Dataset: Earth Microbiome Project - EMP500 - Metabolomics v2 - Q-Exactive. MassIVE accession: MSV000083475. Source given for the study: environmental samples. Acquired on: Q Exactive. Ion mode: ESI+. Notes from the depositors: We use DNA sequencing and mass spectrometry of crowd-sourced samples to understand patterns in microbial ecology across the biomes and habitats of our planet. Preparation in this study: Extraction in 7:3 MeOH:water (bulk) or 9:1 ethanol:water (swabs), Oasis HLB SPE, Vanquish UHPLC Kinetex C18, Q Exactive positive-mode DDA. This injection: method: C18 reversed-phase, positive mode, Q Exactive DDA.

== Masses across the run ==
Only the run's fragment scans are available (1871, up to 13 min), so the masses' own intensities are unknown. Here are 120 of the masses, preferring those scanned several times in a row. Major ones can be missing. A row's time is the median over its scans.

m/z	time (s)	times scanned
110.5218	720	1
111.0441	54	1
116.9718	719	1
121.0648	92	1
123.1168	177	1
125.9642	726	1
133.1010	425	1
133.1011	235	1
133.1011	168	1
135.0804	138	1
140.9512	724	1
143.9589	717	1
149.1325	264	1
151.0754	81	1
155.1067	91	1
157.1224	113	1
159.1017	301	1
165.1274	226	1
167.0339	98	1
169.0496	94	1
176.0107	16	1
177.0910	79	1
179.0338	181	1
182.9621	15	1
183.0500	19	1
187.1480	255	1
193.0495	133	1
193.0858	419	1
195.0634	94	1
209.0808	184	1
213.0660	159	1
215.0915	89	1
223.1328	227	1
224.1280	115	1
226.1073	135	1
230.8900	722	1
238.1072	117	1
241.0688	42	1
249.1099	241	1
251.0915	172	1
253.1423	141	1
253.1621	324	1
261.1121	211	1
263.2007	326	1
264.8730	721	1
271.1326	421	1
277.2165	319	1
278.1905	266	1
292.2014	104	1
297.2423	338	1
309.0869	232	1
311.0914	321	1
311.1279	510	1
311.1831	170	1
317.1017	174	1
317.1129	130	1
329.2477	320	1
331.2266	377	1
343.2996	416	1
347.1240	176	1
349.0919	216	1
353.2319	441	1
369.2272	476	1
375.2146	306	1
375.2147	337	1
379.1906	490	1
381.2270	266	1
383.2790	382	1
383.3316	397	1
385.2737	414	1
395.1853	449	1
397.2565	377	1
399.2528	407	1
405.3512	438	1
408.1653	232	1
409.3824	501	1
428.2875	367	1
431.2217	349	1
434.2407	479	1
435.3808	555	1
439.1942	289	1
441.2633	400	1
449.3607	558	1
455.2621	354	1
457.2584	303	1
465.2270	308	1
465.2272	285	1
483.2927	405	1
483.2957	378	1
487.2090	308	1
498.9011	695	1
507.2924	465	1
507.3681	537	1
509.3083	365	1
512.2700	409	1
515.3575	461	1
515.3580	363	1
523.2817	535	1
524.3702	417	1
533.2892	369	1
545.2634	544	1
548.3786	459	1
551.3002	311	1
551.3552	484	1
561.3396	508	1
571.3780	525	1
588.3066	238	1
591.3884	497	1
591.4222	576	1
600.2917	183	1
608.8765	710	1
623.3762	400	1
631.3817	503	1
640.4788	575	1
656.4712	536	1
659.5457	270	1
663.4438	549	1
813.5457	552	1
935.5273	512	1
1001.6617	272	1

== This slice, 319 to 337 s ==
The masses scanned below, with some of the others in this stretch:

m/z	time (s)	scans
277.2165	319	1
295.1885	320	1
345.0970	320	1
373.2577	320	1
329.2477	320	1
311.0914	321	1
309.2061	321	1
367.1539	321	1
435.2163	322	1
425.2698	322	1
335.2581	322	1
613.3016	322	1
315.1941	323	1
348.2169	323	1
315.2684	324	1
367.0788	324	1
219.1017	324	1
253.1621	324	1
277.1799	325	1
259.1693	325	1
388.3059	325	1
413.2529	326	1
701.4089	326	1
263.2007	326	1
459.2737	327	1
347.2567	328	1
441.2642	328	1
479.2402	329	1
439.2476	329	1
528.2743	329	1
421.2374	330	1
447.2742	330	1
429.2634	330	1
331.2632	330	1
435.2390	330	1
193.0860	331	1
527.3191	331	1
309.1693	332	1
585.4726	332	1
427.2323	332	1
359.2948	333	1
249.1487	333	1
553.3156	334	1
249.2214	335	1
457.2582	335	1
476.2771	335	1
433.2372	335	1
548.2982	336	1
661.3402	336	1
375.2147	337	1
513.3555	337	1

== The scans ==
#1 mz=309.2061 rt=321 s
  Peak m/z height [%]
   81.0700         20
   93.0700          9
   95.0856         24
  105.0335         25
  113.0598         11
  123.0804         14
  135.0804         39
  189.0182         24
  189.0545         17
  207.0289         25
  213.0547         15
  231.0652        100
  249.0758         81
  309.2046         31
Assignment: Ion formula probably C18H29O4+. Much of the strong signal is not assigned to this ion.

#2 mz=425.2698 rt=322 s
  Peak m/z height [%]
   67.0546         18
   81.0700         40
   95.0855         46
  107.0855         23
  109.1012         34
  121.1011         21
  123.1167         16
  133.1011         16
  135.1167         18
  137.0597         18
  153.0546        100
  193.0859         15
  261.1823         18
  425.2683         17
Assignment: Composition C27H37O4+; not identified further. Class: Prenol lipids.
Assigned peaks:
  67.0546 = C5H7+
  81.0700 = C6H9+
  95.0855 = C7H11+
  107.0855 = C8H11+
  109.1012 = C8H13+
  123.1167 = C9H15+
  133.1011 = C10H13+
  135.1167 = C10H15+
  137.0597 = C8H9O2+
  153.0546 = C8H9O3+
  193.0859 = C11H13O3+
  425.2683 = C27H37O4+ precursor

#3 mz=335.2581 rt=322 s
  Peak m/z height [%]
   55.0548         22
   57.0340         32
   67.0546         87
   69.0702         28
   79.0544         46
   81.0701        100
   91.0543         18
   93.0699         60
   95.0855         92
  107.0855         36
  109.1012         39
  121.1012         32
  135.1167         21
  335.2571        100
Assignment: Composition C21H35O3+; not identified further.
Assigned peaks:
  55.0548 = C4H7+
  57.0340 = C3H5O+
  67.0546 = C5H7+
  69.0702 = C5H9+
  79.0544 = C6H7+
  81.0701 = C6H9+
  91.0543 = C7H7+
  93.0699 = C7H9+
  95.0855 = C7H11+
  107.0855 = C8H11+
  109.1012 = C8H13+
  135.1167 = C10H15+
  335.2571 = C21H35O3+ precursor

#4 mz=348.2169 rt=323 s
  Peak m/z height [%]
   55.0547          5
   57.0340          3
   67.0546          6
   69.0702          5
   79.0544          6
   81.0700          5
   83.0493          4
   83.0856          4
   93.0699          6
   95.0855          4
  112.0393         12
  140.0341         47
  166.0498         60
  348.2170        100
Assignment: Composition C20H30NO4+; not identified further.
Assigned peaks:
  55.0547 = C4H7+
  57.0340 = C3H5O+
  67.0546 = C5H7+
  69.0702 = C5H9+
  79.0544 = C6H7+
  81.0700 = C6H9+
  83.0493 = C5H7O+
  83.0856 = C6H11+
  93.0699 = C7H9+
  95.0855 = C7H11+
  112.0393 = C5H6NO2+
  140.0341 = C6H6NO3+
  166.0498 = C8H8NO3+
  348.2170 = C20H30NO4+ precursor

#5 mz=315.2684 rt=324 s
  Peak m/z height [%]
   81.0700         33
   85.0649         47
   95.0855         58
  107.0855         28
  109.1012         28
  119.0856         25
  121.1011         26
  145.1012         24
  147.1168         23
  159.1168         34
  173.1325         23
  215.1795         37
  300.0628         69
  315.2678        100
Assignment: Composition C22H35O+; not identified further. Class: Steroids and steroid derivatives.
Assigned peaks:
  81.0700 = C6H9+
  85.0649 = C5H9O+
  95.0855 = C7H11+
  107.0855 = C8H11+
  109.1012 = C8H13+
  119.0856 = C9H11+
  145.1012 = C11H13+
  147.1168 = C11H15+
  159.1168 = C12H15+
  173.1325 = C13H17+
  215.1795 = C16H23+
  315.2678 = C22H35O+ precursor
Possible structures (probability):
  Ganaxolone, CC(=O)C1CCC2C3CCC4CC(C)(O)CCC4(C)C3CCC12C as [M+H-H2O]+: 22%
  CC(=O)C1CCC2C3CC=C4CC(C)CCC4(C)C3CCC12C as [M+H]+: 19%
  CC(=O)C1CCC2C1(C)CCC1C3(C)CCC(O)CC3CCC12C as [M+H-H2O]+: 7%
  CC=C1CCC2C3CCC4CC(C)(O)CCC4(C)C3CC(O)C12C as [M+H-H2O]+: 7%
  CC(CO)C1CCC2C3CC=C4CC(O)CCC4(C)C3CCC12C as [M+H-H2O]+: 7%
  something else: 38%

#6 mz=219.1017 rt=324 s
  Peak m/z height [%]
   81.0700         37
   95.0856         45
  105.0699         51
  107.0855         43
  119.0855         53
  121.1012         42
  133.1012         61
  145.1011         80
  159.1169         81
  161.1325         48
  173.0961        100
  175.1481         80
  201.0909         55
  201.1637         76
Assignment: Composition C13H15O3+; not identified further.
Assigned peaks:
  81.0700 = C6H9+
  95.0856 = C7H11+
  105.0699 = C8H9+
  107.0855 = C8H11+
  119.0855 = C9H11+
  133.1012 = C10H13+
  145.1011 = C11H13+
  173.0961 = C12H13O+
  201.0909 = C13H13O2+

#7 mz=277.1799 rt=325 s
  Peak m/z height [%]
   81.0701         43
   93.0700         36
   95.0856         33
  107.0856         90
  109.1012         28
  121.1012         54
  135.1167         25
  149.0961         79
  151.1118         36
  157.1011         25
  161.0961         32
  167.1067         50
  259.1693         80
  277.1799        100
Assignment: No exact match. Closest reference: FA 18:2;O3 ([M+H-2H2O]+ 293.2111), shifted by -16.0313 (-CH4). (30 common, 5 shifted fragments) Ion formula C17H25O3+. The scaffold is a hypothesis.
Assigned peaks:
  81.0701 = C6H9+
  93.0700 = C7H9+
  95.0856 = C7H11+
  107.0856 = C8H11+
  109.1012 = C8H13+
  135.1167 = C10H15+
  149.0961 = C10H13O+
  151.1118 = C10H15O+
  157.1011 = C12H13+
  259.1693 = C17H23O2+
  277.1799 = C17H25O3+ precursor

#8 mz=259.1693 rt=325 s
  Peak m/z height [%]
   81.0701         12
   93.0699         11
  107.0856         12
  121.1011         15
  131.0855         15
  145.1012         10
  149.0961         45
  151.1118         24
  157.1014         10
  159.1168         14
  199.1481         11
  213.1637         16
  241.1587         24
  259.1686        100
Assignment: Composition C17H23O2+; not identified further.
Assigned peaks:
  81.0701 = C6H9+
  93.0699 = C7H9+
  107.0856 = C8H11+
  131.0855 = C10H11+
  145.1012 = C11H13+
  149.0961 = C10H13O+
  151.1118 = C10H15O+
  157.1014 = C12H13+
  159.1168 = C12H15+
  199.1481 = C15H19+
  213.1637 = C16H21+
  241.1587 = C17H21O+
  259.1686 = C17H23O2+ precursor

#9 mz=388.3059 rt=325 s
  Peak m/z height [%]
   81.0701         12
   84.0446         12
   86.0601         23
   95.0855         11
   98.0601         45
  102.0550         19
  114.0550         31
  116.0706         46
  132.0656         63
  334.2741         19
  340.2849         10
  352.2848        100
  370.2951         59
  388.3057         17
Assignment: Composition C21H42NO5+; not identified further.
Assigned peaks:
  81.0701 = C6H9+
  84.0446 = C4H6NO+
  86.0601 = C4H8NO+
  95.0855 = C7H11+
  98.0601 = C5H8NO+
  102.0550 = C4H8NO2+
  114.0550 = C5H8NO2+
  116.0706 = C5H10NO2+
  132.0656 = C5H10NO3+
  334.2741 = C21H36NO2+
  340.2849 = C20H38NO3+
  352.2848 = C21H38NO3+
  370.2951 = C21H40NO4+
  388.3057 = C21H42NO5+ precursor

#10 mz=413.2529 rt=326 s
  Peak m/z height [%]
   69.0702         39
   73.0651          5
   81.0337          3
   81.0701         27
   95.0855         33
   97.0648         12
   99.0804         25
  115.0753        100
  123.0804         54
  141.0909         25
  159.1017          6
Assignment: Composition C22H37O7+; not identified further.
Assigned peaks:
  69.0702 = C5H9+
  73.0651 = C4H9O+
  81.0701 = C6H9+
  95.0855 = C7H11+
  97.0648 = C6H9O+
  99.0804 = C6H11O+
  115.0753 = C6H11O2+
  123.0804 = C8H11O+
  141.0909 = C8H13O2+
  159.1017 = C8H15O3+

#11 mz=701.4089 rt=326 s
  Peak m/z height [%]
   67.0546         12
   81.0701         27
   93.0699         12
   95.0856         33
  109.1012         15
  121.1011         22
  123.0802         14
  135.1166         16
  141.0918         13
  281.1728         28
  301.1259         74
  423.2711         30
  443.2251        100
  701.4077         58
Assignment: Low-mass fragments fit 135.1166 C10H15+, 123.0802 C8H11O+, 109.1012 C8H13+, 95.0856 C7H11+, 93.0699 C7H9+, 81.0701 C6H9+, 67.0546 C5H7+. Tentative formulas, best first: C34H62NaO13+ 0.20. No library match.

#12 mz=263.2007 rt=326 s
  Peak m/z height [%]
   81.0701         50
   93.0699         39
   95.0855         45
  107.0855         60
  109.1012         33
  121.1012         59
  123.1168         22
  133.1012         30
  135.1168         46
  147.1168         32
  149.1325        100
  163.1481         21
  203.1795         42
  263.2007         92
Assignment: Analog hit: b-Caryophyllene oxide | C=C1CCC2OC2(C)CCC2C1CC2(C)C | [M+H]+ | delta +42.0106 | +C2H2O. (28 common, 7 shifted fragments) So [M+H]+ of C17H26O2. Likely change: an acetyl group added. The link is tentative.
Assigned peaks:
  81.0701 = C6H9+
  93.0699 = C7H9+
  95.0855 = C7H11+
  107.0855 = C8H11+
  109.1012 = C8H13+
  123.1168 = C9H15+
  133.1012 = C10H13+
  135.1168 = C10H15+
  147.1168 = C11H15+
  149.1325 = C11H17+
  163.1481 = C12H19+
  203.1795 = C15H23+
  263.2007 = C17H27O2+ precursor

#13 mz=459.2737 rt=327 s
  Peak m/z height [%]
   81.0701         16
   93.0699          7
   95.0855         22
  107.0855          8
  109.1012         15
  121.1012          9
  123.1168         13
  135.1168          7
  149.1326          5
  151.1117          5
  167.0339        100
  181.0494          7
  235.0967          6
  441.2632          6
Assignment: Composition C27H39O6+; not identified further. Class: Prenol lipids.
Assigned peaks:
  81.0701 = C6H9+
  93.0699 = C7H9+
  95.0855 = C7H11+
  107.0855 = C8H11+
  109.1012 = C8H13+
  123.1168 = C9H15+
  135.1168 = C10H15+
  149.1326 = C11H17+
  151.1117 = C10H15O+
  167.0339 = C8H7O4+
  181.0494 = C9H9O4+
  235.0967 = C13H15O4+
  441.2632 = C27H37O5+

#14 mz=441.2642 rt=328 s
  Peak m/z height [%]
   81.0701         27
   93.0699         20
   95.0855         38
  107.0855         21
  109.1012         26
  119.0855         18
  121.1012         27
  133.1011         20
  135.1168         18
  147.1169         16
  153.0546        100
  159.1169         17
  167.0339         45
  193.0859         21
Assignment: Composition C27H37O5+; not identified further.
Assigned peaks:
  81.0701 = C6H9+
  93.0699 = C7H9+
  95.0855 = C7H11+
  107.0855 = C8H11+
  109.1012 = C8H13+
  119.0855 = C9H11+
  133.1011 = C10H13+
  135.1168 = C10H15+
  147.1169 = C11H15+
  153.0546 = C8H9O3+
  159.1169 = C12H15+
  167.0339 = C8H7O4+
  193.0859 = C11H13O3+

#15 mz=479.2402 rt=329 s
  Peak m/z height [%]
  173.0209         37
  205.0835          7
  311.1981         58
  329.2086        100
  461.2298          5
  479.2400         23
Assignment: Likely formula C27H36O6 ([M+Na]+, ion C27H36NaO6+). Class: Prenol lipids.
Assigned peaks:
  173.0209 = C8H6NaO3+
  205.0835 = C10H14NaO3+
  311.1981 = C19H28NaO2+
  329.2086 = C19H30NaO3+
  461.2298 = C27H34NaO5+
  479.2400 = C27H36NaO6+ precursor
Possible structures for C27H36O6 [M+Na]+ (probability):
  Asiaticusinol C, C=C(CCC=C(C)CCC=C(C)C(=O)O)C(O)CCC(C)=CCc1cc(C(=O)O)ccc1O: 7%
  Asiaticusinol B, CC(=CCc1cc(C(=O)O)ccc1O)CC=CC(C)(O)CCC=C(C)CCC=C(C)C(=O)O: 5%
  CC(C)=CCCC(=CC(O)CC(C)=CCCC(C)=CCc1cc(C(=O)O)ccc1O)C(=O)O (in silico): 3%
  something else: 85%

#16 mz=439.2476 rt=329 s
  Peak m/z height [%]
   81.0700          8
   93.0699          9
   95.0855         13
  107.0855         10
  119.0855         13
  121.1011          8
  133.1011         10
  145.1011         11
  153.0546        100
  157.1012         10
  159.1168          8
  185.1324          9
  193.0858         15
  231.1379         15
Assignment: Composition C27H35O5+; not identified further.
Assigned peaks:
  81.0700 = C6H9+
  93.0699 = C7H9+
  95.0855 = C7H11+
  107.0855 = C8H11+
  119.0855 = C9H11+
  133.1011 = C10H13+
  145.1011 = C11H13+
  153.0546 = C8H9O3+
  157.1012 = C12H13+
  159.1168 = C12H15+
  185.1324 = C14H17+
  193.0858 = C11H13O3+
  231.1379 = C15H19O2+

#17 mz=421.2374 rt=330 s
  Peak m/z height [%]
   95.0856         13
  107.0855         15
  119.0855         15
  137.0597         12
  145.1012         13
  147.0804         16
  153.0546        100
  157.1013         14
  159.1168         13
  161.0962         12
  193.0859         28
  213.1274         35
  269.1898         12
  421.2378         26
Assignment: Ion formula probably C27H33O4+.
Assigned peaks:
  95.0856 = C7H11+
  107.0855 = C8H11+
  119.0855 = C9H11+
  137.0597 = C8H9O2+
  145.1012 = C11H13+
  147.0804 = C10H11O+
  153.0546 = C8H9O3+
  157.1013 = C12H13+
  159.1168 = C12H15+
  161.0962 = C11H13O+
  193.0859 = C11H13O3+
  213.1274 = C15H17O+
  269.1898 = C19H25O+
  421.2378 = C27H33O4+ precursor

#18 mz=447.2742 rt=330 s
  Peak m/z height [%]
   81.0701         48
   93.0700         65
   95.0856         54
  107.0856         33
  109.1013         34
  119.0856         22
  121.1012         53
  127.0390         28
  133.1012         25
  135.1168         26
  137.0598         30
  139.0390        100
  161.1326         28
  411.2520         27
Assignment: Composition C26H39O6+; not identified further. Class: Prenol lipids.
Assigned peaks:
  81.0701 = C6H9+
  93.0700 = C7H9+
  95.0856 = C7H11+
  107.0856 = C8H11+
  109.1013 = C8H13+
  119.0856 = C9H11+
  127.0390 = C6H7O3+
  133.1012 = C10H13+
  135.1168 = C10H15+
  137.0598 = C8H9O2+
  139.0390 = C7H7O3+
  161.1326 = C12H17+
  411.2520 = C26H35O4+

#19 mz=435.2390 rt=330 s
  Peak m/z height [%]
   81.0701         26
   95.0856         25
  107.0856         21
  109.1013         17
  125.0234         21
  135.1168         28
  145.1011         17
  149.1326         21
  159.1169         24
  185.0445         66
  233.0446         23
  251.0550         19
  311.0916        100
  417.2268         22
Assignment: Low-mass fragments fit 159.1169 C12H15+, 149.1326 C11H17+, 145.1011 C11H13+, 135.1168 C10H15+, 125.0234 C6H5O3+, 109.1013 C8H13+, 107.0856 C8H11+, 95.0856 C7H11+, 81.0701 C6H9+. No confident formula. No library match.

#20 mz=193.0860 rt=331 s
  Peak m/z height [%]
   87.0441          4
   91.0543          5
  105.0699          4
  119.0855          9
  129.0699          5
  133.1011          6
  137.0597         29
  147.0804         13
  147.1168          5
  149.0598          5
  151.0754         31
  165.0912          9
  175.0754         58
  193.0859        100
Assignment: Composition C11H13O3+; not identified further.
Assigned peaks:
  87.0441 = C4H7O2+
  91.0543 = C7H7+
  105.0699 = C8H9+
  119.0855 = C9H11+
  129.0699 = C10H9+
  137.0597 = C8H9O2+
  147.0804 = C10H11O+
  149.0598 = C9H9O2+
  151.0754 = C9H11O2+
  165.0912 = C10H13O2+
  175.0754 = C11H11O2+
  193.0859 = C11H13O3+ precursor

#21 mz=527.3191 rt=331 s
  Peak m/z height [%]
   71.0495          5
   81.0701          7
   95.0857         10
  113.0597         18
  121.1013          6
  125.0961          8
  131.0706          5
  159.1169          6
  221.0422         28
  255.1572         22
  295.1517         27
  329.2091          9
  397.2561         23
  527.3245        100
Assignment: Low-mass fragments fit 159.1169 C12H15+, 131.0706 C6H11O3+, 125.0961 C8H13O+, 113.0597 C6H9O2+, 95.0857 C7H11+, 81.0701 C6H9+, 71.0495 C4H7O+. Tentative formulas, best first: C26H48NaO9+ 0.22. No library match.

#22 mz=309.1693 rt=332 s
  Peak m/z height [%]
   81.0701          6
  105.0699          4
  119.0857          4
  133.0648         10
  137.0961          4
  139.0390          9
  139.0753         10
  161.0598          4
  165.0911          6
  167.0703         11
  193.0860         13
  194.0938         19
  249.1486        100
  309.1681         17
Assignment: Likely formula C17H24O5 ([M+H]+, ion C17H25O5+).
Assigned peaks:
  81.0701 = C6H9+
  133.0648 = C9H9O+
  137.0961 = C9H13O+
  139.0390 = C7H7O3+
  139.0753 = C8H11O2+
  165.0911 = C10H13O2+
  167.0703 = C9H11O3+
  193.0860 = C11H13O3+
  194.0938 = C11H14O3+•
  249.1486 = C15H21O3+
  309.1681 = C17H25O5+ precursor

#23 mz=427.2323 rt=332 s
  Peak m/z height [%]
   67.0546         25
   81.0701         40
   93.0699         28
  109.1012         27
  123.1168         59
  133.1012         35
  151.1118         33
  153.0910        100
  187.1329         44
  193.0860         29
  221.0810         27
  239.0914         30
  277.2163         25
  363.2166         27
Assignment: Ion formula probably C22H35O8+.
Assigned peaks:
  67.0546 = C5H7+
  81.0701 = C6H9+
  93.0699 = C7H9+
  109.1012 = C8H13+
  123.1168 = C9H15+
  133.1012 = C10H13+
  151.1118 = C10H15O+
  153.0910 = C9H13O2+
  187.1329 = C10H19O3+
  193.0860 = C11H13O3+
  221.0810 = C12H13O4+
  239.0914 = C12H15O5+
  277.2163 = C18H29O2+
  363.2166 = C21H31O5+

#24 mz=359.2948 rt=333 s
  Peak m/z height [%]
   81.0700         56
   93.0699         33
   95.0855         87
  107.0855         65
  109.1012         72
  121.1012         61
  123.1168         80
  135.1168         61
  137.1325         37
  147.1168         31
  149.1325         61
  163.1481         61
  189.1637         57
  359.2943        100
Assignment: Neutral formula C24H40O3 ([M+H-H2O]+); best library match Lithocholic acid, SMILES C12CCC(C(C)CCC(=O)O)C1(C)CCC1C2CCC2CC(O)CCC21C. No standard was run, so an isomer is possible.
Assigned peaks:
  81.0700 = C6H9+
  93.0699 = C7H9+
  95.0855 = C7H11+
  107.0855 = C8H11+
  109.1012 = C8H13+
  123.1168 = C9H15+
  135.1168 = C10H15+
  137.1325 = C10H17+
  147.1168 = C11H15+
  149.1325 = C11H17+
  163.1481 = C12H19+
  189.1637 = C14H21+
  359.2943 = C24H39O2+ precursor

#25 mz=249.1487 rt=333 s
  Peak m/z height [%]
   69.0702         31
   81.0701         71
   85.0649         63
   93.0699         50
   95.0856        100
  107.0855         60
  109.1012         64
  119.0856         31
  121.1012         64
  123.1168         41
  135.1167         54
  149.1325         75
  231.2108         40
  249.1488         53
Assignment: Composition C15H21O3+; not identified further.
Assigned peaks:
  69.0702 = C5H9+
  81.0701 = C6H9+
  85.0649 = C5H9O+
  93.0699 = C7H9+
  95.0856 = C7H11+
  107.0855 = C8H11+
  109.1012 = C8H13+
  119.0856 = C9H11+
  123.1168 = C9H15+
  135.1167 = C10H15+
  149.1325 = C11H17+
  249.1488 = C15H21O3+ precursor

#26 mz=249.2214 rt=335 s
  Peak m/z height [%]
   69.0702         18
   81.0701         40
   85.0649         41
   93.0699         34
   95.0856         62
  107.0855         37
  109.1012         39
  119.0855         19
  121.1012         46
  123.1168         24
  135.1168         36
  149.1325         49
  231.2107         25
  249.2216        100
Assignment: Composition C17H29O+; not identified further.
Assigned peaks:
  69.0702 = C5H9+
  81.0701 = C6H9+
  85.0649 = C5H9O+
  93.0699 = C7H9+
  95.0856 = C7H11+
  107.0855 = C8H11+
  109.1012 = C8H13+
  119.0855 = C9H11+
  123.1168 = C9H15+
  135.1168 = C10H15+
  149.1325 = C11H17+
  231.2107 = C17H27+
  249.2216 = C17H29O+ precursor

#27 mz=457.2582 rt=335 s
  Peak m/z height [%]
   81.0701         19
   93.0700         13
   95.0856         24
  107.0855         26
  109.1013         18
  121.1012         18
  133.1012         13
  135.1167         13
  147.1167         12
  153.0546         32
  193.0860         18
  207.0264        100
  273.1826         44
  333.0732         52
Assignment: Composition C27H37O6+; not identified further.
Assigned peaks:
  81.0701 = C6H9+
  93.0700 = C7H9+
  95.0856 = C7H11+
  107.0855 = C8H11+
  109.1013 = C8H13+
  133.1012 = C10H13+
  135.1167 = C10H15+
  147.1167 = C11H15+
  153.0546 = C8H9O3+
  193.0860 = C11H13O3+

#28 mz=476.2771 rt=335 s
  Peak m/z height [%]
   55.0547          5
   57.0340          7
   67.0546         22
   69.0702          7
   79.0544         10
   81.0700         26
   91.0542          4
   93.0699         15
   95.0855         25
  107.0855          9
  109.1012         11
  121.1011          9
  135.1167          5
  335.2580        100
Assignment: Fragments are those of a lysophosphatidylethanolamine. Mass fits LPE 18:3, C23H42NO7P, as [M+H]+. Double-bond position and branching are not determined.
Assigned peaks:
  55.0547 = C4H7+
  57.0340 = C3H5O+
  67.0546 = C5H7+
  69.0702 = C5H9+
  79.0544 = C6H7+
  81.0700 = C6H9+
  91.0542 = C7H7+
  93.0699 = C7H9+
  95.0855 = C7H11+
  107.0855 = C8H11+
  109.1012 = C8H13+
  135.1167 = C10H15+
  335.2580 = C21H35O3+

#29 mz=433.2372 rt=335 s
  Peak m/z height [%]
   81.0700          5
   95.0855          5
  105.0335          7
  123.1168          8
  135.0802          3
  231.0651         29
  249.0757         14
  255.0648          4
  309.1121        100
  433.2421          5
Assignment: Likely formula C28H32O4 ([M+H]+, ion C28H33O4+). Class: Benzene and substituted derivatives.
Assigned peaks:
  81.0700 = C6H9+
  95.0855 = C7H11+
  105.0335 = C7H5O+
  123.1168 = C9H15+
  231.0651 = C13H11O4+
  255.0648 = C15H11O4+
  309.1121 = C19H17O4+
  433.2421 = C28H33O4+ precursor
Possible structures for C28H32O4 [M+H]+ (probability):
  C=C(C)C(CC=C(C)C)Cc1c(O)c2c(c(C(=O)c3ccccc3)c1O)OC(C)(C)C=C2 (in silico): 4%
  CC(C)=CCCC(C)=CCc1c(O)c2c(c(C(=O)c3ccccc3)c1O)OC(C)(C)C=C2 (in silico): 4%
  CC(C)=CCCC(C)=CCc1c(O)c(C(=O)c2ccccc2)c(O)c2c1OC(C)(C)C=C2 (in silico): 3%
  something else: 89%

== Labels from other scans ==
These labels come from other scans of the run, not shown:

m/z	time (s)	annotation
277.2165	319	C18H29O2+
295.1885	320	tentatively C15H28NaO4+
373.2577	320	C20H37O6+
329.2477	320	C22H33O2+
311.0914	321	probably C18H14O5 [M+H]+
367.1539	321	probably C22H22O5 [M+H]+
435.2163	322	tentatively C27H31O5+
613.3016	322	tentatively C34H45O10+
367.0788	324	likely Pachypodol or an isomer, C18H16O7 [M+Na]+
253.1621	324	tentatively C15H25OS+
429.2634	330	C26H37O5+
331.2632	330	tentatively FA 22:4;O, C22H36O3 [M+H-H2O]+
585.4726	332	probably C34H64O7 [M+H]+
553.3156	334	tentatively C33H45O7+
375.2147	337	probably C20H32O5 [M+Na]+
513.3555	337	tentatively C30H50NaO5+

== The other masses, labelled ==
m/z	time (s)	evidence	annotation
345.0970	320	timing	probably [M+H]+ of the molecule that gives 367.0788 (likely Pachypodol or an isomer)
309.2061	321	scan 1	tentatively C18H29O4+ (the spectrum may be mixed)
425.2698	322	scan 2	C27H37O4+
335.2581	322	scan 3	C21H35O3+
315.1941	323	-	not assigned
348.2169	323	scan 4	C20H30NO4+
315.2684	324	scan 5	C22H35O+
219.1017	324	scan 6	C13H15O3+
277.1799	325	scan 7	C17H25O3+
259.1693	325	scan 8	C17H23O2+
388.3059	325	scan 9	C21H42NO5+
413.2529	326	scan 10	C22H37O7+
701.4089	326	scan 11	not assigned
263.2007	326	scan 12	probably C17H26O2 [M+H]+
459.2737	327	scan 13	C27H39O6+
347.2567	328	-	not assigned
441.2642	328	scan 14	C27H37O5+
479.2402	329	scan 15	probably C27H36O6 [M+Na]+
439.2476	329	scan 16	C27H35O5+
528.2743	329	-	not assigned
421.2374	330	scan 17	tentatively C27H33O4+
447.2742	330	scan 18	C26H39O6+
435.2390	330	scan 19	not assigned
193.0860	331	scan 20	C11H13O3+
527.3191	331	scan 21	not assigned
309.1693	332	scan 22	probably C17H24O5 [M+H]+
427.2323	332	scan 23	tentatively C22H35O8+
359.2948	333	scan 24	putatively Lithocholic acid, C24H40O3 [M+H-H2O]+
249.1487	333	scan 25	C15H21O3+
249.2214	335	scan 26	C17H29O+
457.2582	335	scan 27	C27H37O6+
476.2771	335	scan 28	LPE 18:3, C23H42NO7P [M+H]+
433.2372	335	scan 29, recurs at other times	probably C28H32O4 [M+H]+ (perhaps background, or a peak's tail)
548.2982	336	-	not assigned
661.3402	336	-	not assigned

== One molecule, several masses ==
- At 324 s, 2 masses probably come from one molecule, likely Pachypodol or an isomer (C18H16O7): 367.0788 [M+Na]+ and 345.0970 [M+H]+.